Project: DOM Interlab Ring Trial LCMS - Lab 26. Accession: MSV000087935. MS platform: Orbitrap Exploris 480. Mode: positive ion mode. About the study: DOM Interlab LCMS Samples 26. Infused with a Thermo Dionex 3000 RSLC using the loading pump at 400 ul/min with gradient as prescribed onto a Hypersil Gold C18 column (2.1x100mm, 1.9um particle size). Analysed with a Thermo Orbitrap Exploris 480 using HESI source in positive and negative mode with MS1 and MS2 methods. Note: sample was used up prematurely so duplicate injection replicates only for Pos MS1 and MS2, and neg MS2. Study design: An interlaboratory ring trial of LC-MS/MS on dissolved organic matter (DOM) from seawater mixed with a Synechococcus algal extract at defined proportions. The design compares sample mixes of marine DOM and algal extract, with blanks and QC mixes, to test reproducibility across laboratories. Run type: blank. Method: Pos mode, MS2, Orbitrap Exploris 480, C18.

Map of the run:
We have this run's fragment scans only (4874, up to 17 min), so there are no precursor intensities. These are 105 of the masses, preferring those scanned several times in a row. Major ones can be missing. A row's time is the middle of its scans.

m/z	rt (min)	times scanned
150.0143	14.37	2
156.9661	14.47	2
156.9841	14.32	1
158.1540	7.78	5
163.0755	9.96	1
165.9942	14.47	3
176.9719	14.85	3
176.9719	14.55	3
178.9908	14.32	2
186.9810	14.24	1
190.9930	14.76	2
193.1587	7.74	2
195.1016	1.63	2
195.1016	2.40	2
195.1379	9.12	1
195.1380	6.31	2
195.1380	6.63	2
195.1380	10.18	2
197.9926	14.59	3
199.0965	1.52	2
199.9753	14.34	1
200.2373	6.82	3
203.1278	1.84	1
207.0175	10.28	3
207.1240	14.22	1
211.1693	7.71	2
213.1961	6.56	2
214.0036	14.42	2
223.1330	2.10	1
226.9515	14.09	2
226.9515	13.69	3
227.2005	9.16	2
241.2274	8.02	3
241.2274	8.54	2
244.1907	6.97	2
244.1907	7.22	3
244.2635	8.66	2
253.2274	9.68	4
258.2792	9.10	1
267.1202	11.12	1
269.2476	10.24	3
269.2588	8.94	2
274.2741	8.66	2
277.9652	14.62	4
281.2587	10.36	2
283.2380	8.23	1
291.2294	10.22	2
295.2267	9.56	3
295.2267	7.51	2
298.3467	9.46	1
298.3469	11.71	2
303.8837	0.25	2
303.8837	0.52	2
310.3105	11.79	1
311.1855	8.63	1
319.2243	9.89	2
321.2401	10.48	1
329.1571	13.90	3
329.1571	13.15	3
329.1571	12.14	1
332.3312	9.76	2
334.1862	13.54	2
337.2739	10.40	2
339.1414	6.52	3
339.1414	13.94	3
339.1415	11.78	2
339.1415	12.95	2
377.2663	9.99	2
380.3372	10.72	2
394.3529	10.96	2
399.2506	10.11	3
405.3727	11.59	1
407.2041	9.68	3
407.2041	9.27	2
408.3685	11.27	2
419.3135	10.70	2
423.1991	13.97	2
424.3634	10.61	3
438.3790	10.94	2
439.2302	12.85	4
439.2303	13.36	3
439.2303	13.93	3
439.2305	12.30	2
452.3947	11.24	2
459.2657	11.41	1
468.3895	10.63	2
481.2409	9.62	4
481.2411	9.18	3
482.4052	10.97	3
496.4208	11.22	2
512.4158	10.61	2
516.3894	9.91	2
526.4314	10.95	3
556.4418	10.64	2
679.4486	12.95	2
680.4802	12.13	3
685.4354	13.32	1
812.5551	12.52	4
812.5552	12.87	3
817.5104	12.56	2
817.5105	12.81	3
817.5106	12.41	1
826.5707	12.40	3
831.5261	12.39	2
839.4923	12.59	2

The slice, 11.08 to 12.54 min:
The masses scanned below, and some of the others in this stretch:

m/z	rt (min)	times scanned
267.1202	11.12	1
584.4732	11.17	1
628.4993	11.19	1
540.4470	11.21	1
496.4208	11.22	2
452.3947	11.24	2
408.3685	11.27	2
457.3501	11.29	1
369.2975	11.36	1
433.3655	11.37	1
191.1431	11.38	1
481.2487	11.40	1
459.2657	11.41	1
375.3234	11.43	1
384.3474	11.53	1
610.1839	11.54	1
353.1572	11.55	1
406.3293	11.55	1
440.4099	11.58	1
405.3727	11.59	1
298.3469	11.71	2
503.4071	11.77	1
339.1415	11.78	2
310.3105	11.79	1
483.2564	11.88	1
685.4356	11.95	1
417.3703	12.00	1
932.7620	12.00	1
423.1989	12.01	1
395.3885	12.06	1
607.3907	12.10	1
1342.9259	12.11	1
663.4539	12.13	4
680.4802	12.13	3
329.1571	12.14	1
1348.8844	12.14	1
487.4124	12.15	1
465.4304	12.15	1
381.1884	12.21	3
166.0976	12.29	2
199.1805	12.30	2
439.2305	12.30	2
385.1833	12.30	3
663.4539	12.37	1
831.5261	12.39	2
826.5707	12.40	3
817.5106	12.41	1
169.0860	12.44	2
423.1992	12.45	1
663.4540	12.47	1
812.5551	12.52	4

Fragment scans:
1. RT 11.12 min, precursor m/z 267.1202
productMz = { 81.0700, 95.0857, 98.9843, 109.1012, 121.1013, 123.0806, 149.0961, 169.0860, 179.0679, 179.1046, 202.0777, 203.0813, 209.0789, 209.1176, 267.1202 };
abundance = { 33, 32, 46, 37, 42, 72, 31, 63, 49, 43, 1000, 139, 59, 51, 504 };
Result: Ion formula probably C12H20NaO5+. Some main peaks are unassigned, so the spectrum may be mixed.

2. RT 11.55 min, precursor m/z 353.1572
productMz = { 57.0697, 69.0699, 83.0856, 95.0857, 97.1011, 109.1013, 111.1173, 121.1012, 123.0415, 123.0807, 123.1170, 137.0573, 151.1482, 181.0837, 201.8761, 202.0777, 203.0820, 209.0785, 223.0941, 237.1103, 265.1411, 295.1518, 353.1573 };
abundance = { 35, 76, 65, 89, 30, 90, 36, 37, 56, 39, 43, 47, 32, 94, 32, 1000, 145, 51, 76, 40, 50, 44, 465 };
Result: Ion formula probably C16H26NaO7+. This spectrum alone may not be enough to confirm it. Some main peaks are unassigned, so the spectrum may be mixed.

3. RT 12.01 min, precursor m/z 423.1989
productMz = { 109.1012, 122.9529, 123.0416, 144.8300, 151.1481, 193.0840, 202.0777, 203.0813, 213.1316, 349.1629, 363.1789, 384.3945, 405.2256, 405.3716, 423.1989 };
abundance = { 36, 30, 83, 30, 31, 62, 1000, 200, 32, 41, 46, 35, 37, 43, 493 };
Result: Likely formula C20H32O8 ([M+Na]+, ion C20H32NaO8+).
Peaks: 423.1989 = C20H32NaO8+ (precursor); 349.1629 = C17H26NaO6+; 193.0840 = C9H14NaO3+; 123.0416 = C5H8NaO2+

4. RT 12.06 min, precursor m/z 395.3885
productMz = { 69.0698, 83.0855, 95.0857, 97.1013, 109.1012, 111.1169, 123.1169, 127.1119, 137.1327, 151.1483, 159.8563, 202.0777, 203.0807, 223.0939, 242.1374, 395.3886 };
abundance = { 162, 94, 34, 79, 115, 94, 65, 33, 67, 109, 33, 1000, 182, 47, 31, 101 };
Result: Composition C26H51O2+; not identified further. A better scan would help confirm this.

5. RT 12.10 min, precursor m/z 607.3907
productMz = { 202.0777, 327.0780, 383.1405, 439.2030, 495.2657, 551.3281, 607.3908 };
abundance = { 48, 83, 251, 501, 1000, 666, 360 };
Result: Likely formula C38H55O4P ([M+H]+, ion C38H56O4P+). Likely class: Organic phosphoric acids and derivatives.
Peaks: 607.3908 = C38H56O4P+ (precursor); 551.3281 = C34H48O4P+; 495.2657 = C30H40O4P+; 439.2030 = C26H32O4P+; 383.1405 = C22H24O4P+; 327.0780 = C18H16O4P+
Possible structures for C38H55O4P [M+H]+ (probability): CC(C)(C)c1ccc(OP(=O)(Oc2ccc(C(C)(C)C)cc2C(C)(C)C)Oc2ccc(C(C)(C)C)cc2C(C)(C)C)cc1 (in silico) (16%); (2-tert-butylphenyl) bis(2,4-ditert-butylphenyl) phosphate, CC(C)(C)c1ccc(OP(=O)(Oc2ccccc2C(C)(C)C)Oc2ccc(C(C)(C)C)cc2C(C)(C)C)c(C(C)(C)C)c1 (4%); other (80%)

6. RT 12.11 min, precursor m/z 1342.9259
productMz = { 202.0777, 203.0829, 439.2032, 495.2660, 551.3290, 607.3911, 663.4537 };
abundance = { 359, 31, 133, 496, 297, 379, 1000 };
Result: Composition C84H130NO8P2+; not identified further. Another ion of the same compound would help confirm this. Some main peaks are unassigned, so the spectrum may be mixed.

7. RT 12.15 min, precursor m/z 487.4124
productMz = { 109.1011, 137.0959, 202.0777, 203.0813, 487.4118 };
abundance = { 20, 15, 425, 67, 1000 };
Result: Composition C30H56NaO3+; not identified further. Another ion of the same compound would help confirm this.

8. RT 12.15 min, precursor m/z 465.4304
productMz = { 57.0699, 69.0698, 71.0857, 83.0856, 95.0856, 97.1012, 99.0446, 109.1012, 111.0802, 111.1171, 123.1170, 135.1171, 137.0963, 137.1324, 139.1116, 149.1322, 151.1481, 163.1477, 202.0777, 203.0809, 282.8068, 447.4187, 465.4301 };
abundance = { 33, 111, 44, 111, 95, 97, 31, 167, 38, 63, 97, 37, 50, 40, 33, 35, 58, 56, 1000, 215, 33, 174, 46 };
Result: Likely formula C30H56O3 ([M+H]+, ion C30H57O3+).

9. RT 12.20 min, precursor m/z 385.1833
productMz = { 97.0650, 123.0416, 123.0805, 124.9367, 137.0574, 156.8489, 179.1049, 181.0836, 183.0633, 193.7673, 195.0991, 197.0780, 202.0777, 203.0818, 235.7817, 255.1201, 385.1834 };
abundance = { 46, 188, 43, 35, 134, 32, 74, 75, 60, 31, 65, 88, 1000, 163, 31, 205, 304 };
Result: Ion formula probably C17H30NaO8+.

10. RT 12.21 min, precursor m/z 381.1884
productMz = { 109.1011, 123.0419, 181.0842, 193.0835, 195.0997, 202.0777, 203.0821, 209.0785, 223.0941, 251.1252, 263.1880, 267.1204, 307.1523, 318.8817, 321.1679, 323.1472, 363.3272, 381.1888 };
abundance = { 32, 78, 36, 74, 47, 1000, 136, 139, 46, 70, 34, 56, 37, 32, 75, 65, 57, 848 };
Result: Likely formula C18H30O7 ([M+Na]+, ion C18H30NaO7+).

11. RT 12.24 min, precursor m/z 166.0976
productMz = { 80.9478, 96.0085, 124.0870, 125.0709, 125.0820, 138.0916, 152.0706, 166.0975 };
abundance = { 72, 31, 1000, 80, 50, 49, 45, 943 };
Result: Likely formula C8H11N3O ([M+H]+, ion C8H12N3O+).
Peaks: 166.0975 = C8H12N3O+ (precursor); 125.0709 = C6H9N2O+; 124.0870 = C6H10N3+
Possible structures for C8H11N3O [M+H]+ (probability): N-(2,5-dimethylpyrimidin-4-yl)acetamide, CC(=O)Nc1nc(C)ncc1C (in silico) (8%); N-(2,6-dimethylpyrimidin-4-yl)acetamide, CC(=O)Nc1cc(C)nc(C)n1 (in silico) (6%); N-(4,6-dimethylpyrimidin-2-yl)acetamide, CC(=O)Nc1nc(C)cc(C)n1 (6%); other (80%)

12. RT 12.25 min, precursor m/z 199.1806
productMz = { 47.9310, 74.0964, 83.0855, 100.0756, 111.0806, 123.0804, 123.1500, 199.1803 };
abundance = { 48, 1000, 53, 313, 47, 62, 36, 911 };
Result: Likely formula C11H22N2O ([M+H]+, ion C11H23N2O+).
Peaks: 199.1803 = C11H23N2O+ (precursor); 111.0806 = C7H11O+; 100.0756 = C5H10NO+; 83.0855 = C6H11+; 74.0964 = C4H12N+
Possible structures for C11H22N2O [M+H]+ (probability): 3-cyclohexyl-1,1-diethylurea, CCN(CC)C(=O)NC1CCCCC1 (20%); other (80%)

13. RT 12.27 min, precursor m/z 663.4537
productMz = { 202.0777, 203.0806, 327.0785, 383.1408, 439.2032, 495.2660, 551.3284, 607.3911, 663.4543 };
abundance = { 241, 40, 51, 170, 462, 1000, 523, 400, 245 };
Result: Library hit: Tris(2,4-di-tert-butylphenyl)phosphate; C42H63O4P; [M+H]+; CC(C)(C)c1ccc(OP(=O)(Oc2ccc(C(C)(C)C)cc2C(C)(C)C)Oc2ccc(C(C)(C)C)cc2C(C)(C)C)c(C(C)(C)C)c1. Regioisomers cannot be ruled out by MS2.
Peaks: 663.4543 = C42H64O4P+ (precursor); 607.3911 = C38H56O4P+; 551.3284 = C34H48O4P+; 495.2660 = C30H40O4P+; 439.2032 = C26H32O4P+; 383.1408 = C22H24O4P+

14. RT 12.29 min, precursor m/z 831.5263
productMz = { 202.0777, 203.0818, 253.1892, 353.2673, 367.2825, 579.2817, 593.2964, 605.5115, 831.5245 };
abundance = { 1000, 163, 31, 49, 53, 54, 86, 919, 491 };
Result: Probably SQDG 33:0, C42H80O12S, as [M+Na]+. Another ion of the same compound would help confirm this.
Peaks: 831.5245 = C42H80NaO12S+ (precursor); 605.5115 = C36H70NaO5+; 593.2964 = C26H50NaO11S+; 367.2825 = C20H40NaO4+

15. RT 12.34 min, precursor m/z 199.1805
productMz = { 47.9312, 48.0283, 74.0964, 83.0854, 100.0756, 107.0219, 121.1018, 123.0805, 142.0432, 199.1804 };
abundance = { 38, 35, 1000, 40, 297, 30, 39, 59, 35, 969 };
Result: Likely formula C11H22N2O ([M+H]+, ion C11H23N2O+).
Peaks: 199.1804 = C11H23N2O+ (precursor); 100.0756 = C5H10NO+; 74.0964 = C4H12N+
Possible structures for C11H22N2O [M+H]+ (probability): 3-cyclohexyl-1,1-diethylurea, CCN(CC)C(=O)NC1CCCCC1 (20%); other (80%)

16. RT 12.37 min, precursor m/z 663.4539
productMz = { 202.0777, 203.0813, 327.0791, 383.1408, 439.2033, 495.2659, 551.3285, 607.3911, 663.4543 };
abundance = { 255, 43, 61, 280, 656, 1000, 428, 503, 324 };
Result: Neutral formula C42H63O4P ([M+H]+); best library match Tris(2,4-di-tert-butylphenyl)phosphate, SMILES CC(C)(C)c1ccc(OP(=O)(Oc2ccc(C(C)(C)C)cc2C(C)(C)C)Oc2ccc(C(C)(C)C)cc2C(C)(C)C)c(C(C)(C)C)c1. Stereochemistry is not determined.
Peaks: 663.4543 = C42H64O4P+ (precursor); 607.3911 = C38H56O4P+; 551.3285 = C34H48O4P+; 495.2659 = C30H40O4P+; 439.2033 = C26H32O4P+; 383.1408 = C22H24O4P+

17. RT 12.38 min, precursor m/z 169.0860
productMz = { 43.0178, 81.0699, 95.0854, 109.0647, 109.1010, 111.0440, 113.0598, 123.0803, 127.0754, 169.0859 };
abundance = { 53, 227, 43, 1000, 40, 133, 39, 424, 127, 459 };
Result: Likely formula C9H12O3 ([M+H]+, ion C9H13O3+).
Peaks: 169.0859 = C9H13O3+ (precursor); 127.0754 = C7H11O2+; 123.0803 = C8H11O+; 111.0440 = C6H7O2+; 109.0647 = C7H9O+; 95.0854 = C7H11+; 81.0699 = C6H9+; 43.0178 = C2H3O+
Possible structures for C9H12O3 [M+H]+ (probability): 3-methyl-2-(3-oxobutyl)-2H-furan-5-one, CC(=O)CCC1OC(=O)C=C1C (27%); 3,5-dimethyl-5-(2-oxopropyl)furan-2-one, CC(=O)CC1(C)C=C(C)C(=O)O1 (14%); CC(=O)CCC1=C(C)COC1=O (in silico) (5%); other (54%)

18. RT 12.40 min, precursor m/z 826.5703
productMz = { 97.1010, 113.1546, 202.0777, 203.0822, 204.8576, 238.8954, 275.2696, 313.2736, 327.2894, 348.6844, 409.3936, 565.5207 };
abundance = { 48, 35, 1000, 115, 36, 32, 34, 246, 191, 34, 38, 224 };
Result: Appears at about the same time as scan 14, and the two masses fit one molecule, C42H80O12S, as [M+Na]+ there and [M+NH4]+ here. So this ion is probably C42H84NO12S+.
Peaks: 565.5207 = C39H67NO+•; 327.2894 = C20H39O3+; 313.2736 = C19H37O3+; 97.1010 = C7H13+

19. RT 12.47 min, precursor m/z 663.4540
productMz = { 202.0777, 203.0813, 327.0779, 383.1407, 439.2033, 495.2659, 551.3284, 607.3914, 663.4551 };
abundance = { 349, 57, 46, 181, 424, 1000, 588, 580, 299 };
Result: Tris(2,4-di-tert-butylphenyl)phosphate, C42H63O4P, [M+H]+, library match (level 2). SMILES CC(C)(C)c1ccc(OP(=O)(Oc2ccc(C(C)(C)C)cc2C(C)(C)C)Oc2ccc(C(C)(C)C)cc2C(C)(C)C)c(C(C)(C)C)c1 A positional isomer or stereoisomer could give the same spectrum.
Peaks: 663.4551 = C42H64O4P+ (precursor); 607.3914 = C38H56O4P+; 551.3284 = C34H48O4P+; 495.2659 = C30H40O4P+; 439.2033 = C26H32O4P+; 383.1407 = C22H24O4P+

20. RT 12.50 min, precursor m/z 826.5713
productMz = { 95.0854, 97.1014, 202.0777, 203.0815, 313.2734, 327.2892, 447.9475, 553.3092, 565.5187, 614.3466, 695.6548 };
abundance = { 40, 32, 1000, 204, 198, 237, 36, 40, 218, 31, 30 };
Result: This mass peaks at the same time as that of scan 14, and the two masses fit one molecule, C42H80O12S, as [M+Na]+ there and [M+NH4]+ here. sulfoquinovosyldiacylglycerol; SQDG 16:0_17:0; C42H80O12S; [M+NH4]+. The spectrum gives chain length, not branching or attachment site.
Peaks: 565.5187 = C36H69O4+; 327.2892 = C20H39O3+; 313.2734 = C19H37O3+

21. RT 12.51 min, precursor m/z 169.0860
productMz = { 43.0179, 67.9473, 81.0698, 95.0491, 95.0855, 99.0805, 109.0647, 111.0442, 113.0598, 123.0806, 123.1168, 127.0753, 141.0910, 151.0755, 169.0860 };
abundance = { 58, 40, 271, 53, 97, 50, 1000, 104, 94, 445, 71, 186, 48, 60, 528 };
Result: Likely formula C9H12O3 ([M+H]+, ion C9H13O3+).
Peaks: 169.0860 = C9H13O3+ (precursor); 151.0755 = C9H11O2+; 141.0910 = C8H13O2+; 127.0753 = C7H11O2+; 123.0806 = C8H11O+; 113.0598 = C6H9O2+; 111.0442 = C6H7O2+; 109.0647 = C7H9O+; 99.0805 = C6H11O+; 95.0855 = C7H11+; 95.0491 = C6H7O+; 81.0698 = C6H9+; 43.0179 = C2H3O+
Possible structures for C9H12O3 [M+H]+ (probability): 3-methyl-2-(3-oxobutyl)-2H-furan-5-one, CC(=O)CCC1OC(=O)C=C1C (27%); 3,5-dimethyl-5-(2-oxopropyl)furan-2-one, CC(=O)CC1(C)C=C(C)C(=O)O1 (14%); CC(=O)CCC1=C(C)COC1=O (in silico) (5%); other (54%)

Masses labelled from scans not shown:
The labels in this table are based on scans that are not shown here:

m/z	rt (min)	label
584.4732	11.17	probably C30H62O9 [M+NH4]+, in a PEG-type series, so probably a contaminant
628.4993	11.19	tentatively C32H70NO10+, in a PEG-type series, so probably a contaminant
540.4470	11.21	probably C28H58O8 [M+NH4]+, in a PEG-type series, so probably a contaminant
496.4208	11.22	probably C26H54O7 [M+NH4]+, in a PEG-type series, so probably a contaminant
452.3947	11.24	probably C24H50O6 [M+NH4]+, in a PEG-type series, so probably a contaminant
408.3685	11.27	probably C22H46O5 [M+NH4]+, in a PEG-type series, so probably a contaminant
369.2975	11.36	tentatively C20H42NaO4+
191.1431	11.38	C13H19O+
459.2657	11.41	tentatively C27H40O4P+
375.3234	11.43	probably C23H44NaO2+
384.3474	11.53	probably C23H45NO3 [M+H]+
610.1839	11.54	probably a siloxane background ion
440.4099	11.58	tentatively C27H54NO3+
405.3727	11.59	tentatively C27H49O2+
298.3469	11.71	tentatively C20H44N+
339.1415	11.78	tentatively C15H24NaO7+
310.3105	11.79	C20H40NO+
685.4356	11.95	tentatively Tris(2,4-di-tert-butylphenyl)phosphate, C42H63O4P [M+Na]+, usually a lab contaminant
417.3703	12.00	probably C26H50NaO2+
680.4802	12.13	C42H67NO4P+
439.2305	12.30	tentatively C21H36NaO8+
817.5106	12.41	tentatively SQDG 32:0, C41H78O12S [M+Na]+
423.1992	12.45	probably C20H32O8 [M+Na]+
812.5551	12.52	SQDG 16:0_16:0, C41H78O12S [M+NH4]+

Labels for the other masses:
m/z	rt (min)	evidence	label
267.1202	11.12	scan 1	tentatively C12H20NaO5+ (the spectrum may be mixed)
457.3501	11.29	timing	probably [M+Na]+ of the molecule that gives 452.3947 (C24H50O6), in a PEG-type series, so probably a contaminant
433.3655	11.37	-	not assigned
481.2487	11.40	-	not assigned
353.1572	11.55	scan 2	tentatively C16H26NaO7+ (the spectrum may be mixed)
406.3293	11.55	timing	probably [M+Na]+ of the molecule that gives 384.3474 (C23H45NO3)
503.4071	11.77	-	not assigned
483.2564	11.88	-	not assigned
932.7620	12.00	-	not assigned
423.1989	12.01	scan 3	probably C20H32O8 [M+Na]+
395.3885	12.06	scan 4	probably C26H51O2+
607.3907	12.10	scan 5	probably C38H55O4P [M+H]+
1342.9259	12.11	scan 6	probably C84H130NO8P2+ (the spectrum may be mixed)
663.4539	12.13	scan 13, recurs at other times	putatively Tris(2,4-di-tert-butylphenyl)phosphate, C42H63O4P [M+H]+, usually a lab contaminant (perhaps background, or a peak's tail)
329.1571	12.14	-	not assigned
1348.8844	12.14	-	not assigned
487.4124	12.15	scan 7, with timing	probably [M+Na]+ of the molecule that gives 465.4304 (C30H56O3)
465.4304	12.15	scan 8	probably C30H56O3 [M+H]+
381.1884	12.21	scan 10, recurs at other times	probably C18H30O7 [M+Na]+ (perhaps background, or a peak's tail)
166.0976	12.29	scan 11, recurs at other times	probably C8H11N3O [M+H]+ (perhaps background, or a peak's tail)
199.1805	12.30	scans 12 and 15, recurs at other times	probably C11H22N2O [M+H]+ (perhaps background, or a peak's tail)
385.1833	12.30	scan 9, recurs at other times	tentatively C17H30NaO8+ (perhaps background, or a peak's tail)
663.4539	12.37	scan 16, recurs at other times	putatively Tris(2,4-di-tert-butylphenyl)phosphate, C42H63O4P [M+H]+, usually a lab contaminant (perhaps background, or a peak's tail)
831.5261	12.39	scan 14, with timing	probably [M+Na]+ of the molecule that gives 826.5707 (SQDG 16:0_17:0)
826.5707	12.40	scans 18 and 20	SQDG 16:0_17:0, C42H80O12S [M+NH4]+
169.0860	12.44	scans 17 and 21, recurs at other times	probably C9H12O3 [M+H]+ (perhaps background, or a peak's tail)
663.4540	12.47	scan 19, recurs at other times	putatively Tris(2,4-di-tert-butylphenyl)phosphate, C42H63O4P [M+H]+, usually a lab contaminant (perhaps background, or a peak's tail)

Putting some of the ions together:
- At 11.24 min, 2 masses probably come from one molecule, C24H50O6, in a PEG-type series, so probably a contaminant: 452.3947 [M+NH4]+ and 457.3501 [M+Na]+.
- At 11.53 min, 2 masses probably come from one molecule, C23H45NO3: 384.3474 [M+H]+ and 406.3293 [M+Na]+.
- At 12.15 min, 2 masses probably come from one molecule, C30H56O3: 465.4304 [M+H]+ and 487.4124 [M+Na]+.
- At 12.40 min, 2 masses probably come from one molecule, SQDG 16:0_17:0 (C42H80O12S): 826.5707 [M+NH4]+ and 831.5261 [M+Na]+.